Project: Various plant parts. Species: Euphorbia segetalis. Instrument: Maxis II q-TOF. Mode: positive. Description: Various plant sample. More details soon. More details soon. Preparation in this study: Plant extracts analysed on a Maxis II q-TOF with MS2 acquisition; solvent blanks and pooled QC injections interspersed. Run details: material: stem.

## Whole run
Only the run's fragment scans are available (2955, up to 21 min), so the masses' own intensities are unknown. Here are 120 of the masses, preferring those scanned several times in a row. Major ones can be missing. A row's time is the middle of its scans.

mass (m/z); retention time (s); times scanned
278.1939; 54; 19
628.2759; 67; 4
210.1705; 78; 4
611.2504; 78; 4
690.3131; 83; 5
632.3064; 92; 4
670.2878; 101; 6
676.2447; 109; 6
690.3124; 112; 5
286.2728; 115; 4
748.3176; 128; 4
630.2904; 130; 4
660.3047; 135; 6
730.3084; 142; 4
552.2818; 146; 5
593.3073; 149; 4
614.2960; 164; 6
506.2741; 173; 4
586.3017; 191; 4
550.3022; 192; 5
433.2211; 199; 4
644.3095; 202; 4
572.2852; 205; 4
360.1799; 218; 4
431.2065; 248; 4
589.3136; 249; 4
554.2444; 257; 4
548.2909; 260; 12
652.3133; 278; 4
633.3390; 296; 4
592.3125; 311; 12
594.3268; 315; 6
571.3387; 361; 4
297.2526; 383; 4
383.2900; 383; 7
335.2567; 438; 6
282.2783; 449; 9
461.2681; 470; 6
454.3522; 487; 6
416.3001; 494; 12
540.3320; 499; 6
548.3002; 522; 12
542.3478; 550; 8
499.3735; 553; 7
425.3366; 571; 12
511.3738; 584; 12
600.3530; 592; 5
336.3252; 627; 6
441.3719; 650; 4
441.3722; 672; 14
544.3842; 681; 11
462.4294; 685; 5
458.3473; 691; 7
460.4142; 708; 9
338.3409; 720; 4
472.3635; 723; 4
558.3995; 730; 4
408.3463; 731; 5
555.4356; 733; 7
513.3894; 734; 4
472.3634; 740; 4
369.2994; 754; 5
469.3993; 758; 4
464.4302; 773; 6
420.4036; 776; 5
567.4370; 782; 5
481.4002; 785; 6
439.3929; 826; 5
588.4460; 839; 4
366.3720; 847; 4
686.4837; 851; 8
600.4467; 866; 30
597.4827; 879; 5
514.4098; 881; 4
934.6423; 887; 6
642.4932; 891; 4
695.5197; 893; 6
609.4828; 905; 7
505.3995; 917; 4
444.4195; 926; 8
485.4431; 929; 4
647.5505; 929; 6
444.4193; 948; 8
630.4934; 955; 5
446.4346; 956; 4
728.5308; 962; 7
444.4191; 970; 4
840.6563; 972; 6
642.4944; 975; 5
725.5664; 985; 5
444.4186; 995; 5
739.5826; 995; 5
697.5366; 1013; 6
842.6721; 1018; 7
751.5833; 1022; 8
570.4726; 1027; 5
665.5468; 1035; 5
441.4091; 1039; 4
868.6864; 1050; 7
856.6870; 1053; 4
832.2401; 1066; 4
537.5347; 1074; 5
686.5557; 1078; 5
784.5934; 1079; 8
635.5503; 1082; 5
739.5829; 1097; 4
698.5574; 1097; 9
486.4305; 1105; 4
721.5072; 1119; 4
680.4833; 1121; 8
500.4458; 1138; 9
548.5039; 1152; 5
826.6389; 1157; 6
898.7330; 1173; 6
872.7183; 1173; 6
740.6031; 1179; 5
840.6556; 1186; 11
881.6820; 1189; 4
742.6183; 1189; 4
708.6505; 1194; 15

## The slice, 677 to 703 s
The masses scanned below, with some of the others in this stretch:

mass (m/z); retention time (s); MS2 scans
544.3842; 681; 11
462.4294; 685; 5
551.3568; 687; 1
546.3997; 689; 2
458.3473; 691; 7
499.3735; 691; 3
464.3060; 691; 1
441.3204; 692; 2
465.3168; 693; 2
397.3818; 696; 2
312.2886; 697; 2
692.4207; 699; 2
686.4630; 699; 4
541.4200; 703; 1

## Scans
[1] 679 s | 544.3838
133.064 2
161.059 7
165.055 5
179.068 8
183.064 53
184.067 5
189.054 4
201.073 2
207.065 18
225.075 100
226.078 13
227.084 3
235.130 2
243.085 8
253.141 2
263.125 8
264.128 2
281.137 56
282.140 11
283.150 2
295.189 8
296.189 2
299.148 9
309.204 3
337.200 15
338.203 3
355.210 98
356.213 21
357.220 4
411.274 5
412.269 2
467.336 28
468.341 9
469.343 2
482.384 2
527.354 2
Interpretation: Fragment formulas: 355.210 C19H31O6+, 281.137 C15H21O5+, 225.075 C11H13O5+. Best ion formula, uncertain: C29H54NO8+.

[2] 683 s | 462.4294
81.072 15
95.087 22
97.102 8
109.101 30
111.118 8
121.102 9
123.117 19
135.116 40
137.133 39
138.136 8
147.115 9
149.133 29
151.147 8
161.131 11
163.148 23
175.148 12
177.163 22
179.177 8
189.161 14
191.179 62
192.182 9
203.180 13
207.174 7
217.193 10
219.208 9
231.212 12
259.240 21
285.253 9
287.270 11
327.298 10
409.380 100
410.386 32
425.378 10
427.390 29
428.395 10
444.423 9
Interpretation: Ion C30H56NO2+, likely [M+NH4]+ of C30H52O2; structure open.

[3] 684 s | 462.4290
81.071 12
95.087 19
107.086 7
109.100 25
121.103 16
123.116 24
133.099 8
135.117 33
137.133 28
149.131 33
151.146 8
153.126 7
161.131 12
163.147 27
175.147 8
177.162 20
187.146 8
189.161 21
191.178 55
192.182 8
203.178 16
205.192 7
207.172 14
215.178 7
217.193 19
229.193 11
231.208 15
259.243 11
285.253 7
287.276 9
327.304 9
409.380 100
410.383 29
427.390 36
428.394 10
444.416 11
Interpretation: Ion C30H56NO2+, likely [M+NH4]+ of C30H52O2; structure open.

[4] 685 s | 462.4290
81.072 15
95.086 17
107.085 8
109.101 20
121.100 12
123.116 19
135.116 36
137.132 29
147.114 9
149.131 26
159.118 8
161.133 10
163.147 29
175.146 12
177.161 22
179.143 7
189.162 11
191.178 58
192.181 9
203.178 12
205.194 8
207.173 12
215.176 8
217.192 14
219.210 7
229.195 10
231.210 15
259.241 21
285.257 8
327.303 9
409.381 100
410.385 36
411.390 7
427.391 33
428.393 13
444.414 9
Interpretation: Ion C30H56NO2+, likely [M+NH4]+ of C30H52O2; structure open.

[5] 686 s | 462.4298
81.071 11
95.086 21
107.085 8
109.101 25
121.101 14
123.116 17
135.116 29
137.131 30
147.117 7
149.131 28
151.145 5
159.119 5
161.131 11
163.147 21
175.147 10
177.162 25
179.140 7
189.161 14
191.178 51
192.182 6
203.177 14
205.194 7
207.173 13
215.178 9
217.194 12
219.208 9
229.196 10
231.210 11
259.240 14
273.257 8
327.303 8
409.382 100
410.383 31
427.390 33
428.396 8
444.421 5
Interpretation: Fragment formulas: 427.390 C30H51O+, 409.382 C30H49+, 191.178 C14H23+, 137.131 C10H17+. Ion C30H56NO2+, likely [M+NH4]+ of C30H52O2; structure open.

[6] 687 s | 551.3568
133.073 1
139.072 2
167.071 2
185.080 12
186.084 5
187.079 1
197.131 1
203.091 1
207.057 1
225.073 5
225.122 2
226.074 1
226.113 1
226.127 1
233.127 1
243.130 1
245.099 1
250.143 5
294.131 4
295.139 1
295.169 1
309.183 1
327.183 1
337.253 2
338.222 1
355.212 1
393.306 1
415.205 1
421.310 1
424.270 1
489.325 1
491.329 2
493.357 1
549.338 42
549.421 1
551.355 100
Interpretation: Best ion formula, uncertain: C29H52NaO8+. This ion alone may not settle the call.

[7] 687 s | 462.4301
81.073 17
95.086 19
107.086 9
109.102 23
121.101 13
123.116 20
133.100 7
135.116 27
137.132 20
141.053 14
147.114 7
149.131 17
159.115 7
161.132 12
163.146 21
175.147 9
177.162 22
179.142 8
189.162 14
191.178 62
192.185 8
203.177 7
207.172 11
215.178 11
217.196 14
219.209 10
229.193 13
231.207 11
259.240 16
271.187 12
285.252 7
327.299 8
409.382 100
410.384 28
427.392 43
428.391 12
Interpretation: Fragments: 427.392 C30H51O+, 409.382 C30H49+, 191.178 C14H23+. Ion C30H56NO2+, likely [M+NH4]+ of C30H52O2; structure open.

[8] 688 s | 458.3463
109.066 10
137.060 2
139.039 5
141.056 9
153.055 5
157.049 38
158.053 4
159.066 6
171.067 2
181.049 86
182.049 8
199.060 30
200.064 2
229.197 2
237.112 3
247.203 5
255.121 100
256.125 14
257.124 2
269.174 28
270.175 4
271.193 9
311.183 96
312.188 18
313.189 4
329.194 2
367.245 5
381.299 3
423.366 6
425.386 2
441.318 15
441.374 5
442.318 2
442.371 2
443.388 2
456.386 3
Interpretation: Neutral losses: NH3 to 441.318. Formula: undetermined. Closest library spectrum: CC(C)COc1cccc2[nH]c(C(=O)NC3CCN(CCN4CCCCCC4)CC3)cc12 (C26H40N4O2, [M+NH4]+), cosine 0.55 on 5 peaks; too weak to name it.

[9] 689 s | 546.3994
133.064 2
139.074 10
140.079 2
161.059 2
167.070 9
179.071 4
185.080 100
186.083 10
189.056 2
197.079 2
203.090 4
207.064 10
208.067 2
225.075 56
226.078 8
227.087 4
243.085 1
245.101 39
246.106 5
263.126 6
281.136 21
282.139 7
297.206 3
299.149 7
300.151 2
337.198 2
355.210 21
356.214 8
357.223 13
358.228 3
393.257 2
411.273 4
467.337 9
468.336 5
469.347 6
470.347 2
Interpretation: Ion C29H56NO8+, likely [M+NH4]+ of C29H52O8; structure open.

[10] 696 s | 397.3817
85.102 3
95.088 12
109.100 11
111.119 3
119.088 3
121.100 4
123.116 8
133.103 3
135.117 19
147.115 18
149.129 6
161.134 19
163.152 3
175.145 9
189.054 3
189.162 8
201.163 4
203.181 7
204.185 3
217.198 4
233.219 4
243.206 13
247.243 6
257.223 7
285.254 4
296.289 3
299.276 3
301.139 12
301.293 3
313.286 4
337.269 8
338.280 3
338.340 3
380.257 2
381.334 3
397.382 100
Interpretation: Best ion formula, uncertain: C29H49+.

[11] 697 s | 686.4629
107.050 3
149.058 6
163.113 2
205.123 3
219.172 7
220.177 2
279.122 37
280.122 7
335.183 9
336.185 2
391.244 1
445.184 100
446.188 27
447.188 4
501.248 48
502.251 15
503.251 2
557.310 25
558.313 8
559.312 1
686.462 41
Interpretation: Fragment formulas: 557.310 C32H45O8+, 501.248 C28H37O8+, 445.184 C24H29O8+, 279.122 C15H19O5+. Ion C40H64NO8+, likely [M+NH4]+ of C40H60O8; structure open.
Ranked candidates for C40H60O8 [M+NH4]+: CC(C)(C)c1cc(CCC(=O)OCC2(COC(=O)CCc3cc(C(C)(C)C)c(O)c(C(C)(C)C)c3)COCOC2)cc(C(C)(C)C)c1O (in silico) 0.15; CC(COC=O)(COC(=O)CCc1cc(C(C)(C)C)c(O)c(C(C)(C)C)c1)COC(=O)CCc1cc(C(C)(C)C)c(O)c(C(C)(C)C)c1 0.11; other 0.74

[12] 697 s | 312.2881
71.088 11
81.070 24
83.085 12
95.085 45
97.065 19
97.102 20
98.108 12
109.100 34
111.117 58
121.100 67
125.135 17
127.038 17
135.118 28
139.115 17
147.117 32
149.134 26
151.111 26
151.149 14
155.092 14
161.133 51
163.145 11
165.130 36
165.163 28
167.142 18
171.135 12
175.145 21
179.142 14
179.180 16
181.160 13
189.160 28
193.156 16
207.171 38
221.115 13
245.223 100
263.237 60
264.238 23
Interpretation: Best ion formula, uncertain: C19H38NO2+. A better scan would help confirm this.

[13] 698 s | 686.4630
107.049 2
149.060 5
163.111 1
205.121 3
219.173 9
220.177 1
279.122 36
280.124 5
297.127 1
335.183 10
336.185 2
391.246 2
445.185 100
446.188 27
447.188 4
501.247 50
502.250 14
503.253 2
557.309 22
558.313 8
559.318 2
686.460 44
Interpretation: Fragments: 501.247 C28H37O8+, 445.185 C24H29O8+. Ion C40H64NO8+, likely [M+NH4]+ of C40H60O8; structure open.
Ranked candidates for C40H60O8 [M+NH4]+: CC(C)(C)c1cc(CCC(=O)OCC2(COC(=O)CCc3cc(C(C)(C)C)c(O)c(C(C)(C)C)c3)COCOC2)cc(C(C)(C)C)c1O (in silico) 0.15; CC(COC=O)(COC(=O)CCc1cc(C(C)(C)C)c(O)c(C(C)(C)C)c1)COC(=O)CCc1cc(C(C)(C)C)c(O)c(C(C)(C)C)c1 0.11; other 0.74

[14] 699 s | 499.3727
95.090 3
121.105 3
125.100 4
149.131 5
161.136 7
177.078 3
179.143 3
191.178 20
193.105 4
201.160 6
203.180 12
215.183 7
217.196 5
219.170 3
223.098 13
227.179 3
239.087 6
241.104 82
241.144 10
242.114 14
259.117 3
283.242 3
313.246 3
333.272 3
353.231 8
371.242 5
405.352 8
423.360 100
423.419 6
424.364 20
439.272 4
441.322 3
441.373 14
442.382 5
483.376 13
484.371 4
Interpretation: Formula candidates: C27H51N2O6+ 0.29. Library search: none.

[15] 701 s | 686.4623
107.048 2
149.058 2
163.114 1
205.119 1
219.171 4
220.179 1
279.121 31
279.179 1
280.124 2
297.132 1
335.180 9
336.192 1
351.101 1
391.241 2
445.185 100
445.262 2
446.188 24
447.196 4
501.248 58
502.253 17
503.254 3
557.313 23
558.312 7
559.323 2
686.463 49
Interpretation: Best ion formula, uncertain: C40H64NO8+.
Ranked candidates for C40H60O8 [M+NH4]+: CC(C)(C)c1cc(CCC(=O)OCC2(COC(=O)CCc3cc(C(C)(C)C)c(O)c(C(C)(C)C)c3)COCOC2)cc(C(C)(C)C)c1O (in silico) 0.20; other 0.80

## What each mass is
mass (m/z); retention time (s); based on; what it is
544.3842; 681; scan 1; tentatively C29H54NO8+
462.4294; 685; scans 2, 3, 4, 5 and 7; probably C30H52O2 [M+NH4]+
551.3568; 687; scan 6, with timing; probably [M+Na]+ of the molecule that gives 546.3997 (C29H52O8)
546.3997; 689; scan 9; probably C29H52O8 [M+NH4]+
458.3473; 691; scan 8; unlabelled
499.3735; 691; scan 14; unlabelled
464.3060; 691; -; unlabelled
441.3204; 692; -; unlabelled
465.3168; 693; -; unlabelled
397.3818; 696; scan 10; tentatively C29H49+
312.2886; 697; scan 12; tentatively C19H38NO2+
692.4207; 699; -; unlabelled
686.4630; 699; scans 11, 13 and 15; probably C40H60O8 [M+NH4]+
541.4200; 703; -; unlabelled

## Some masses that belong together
- At 689 s, 2 masses probably come from one molecule, C29H52O8: 546.3997 [M+NH4]+ and 551.3568 [M+Na]+.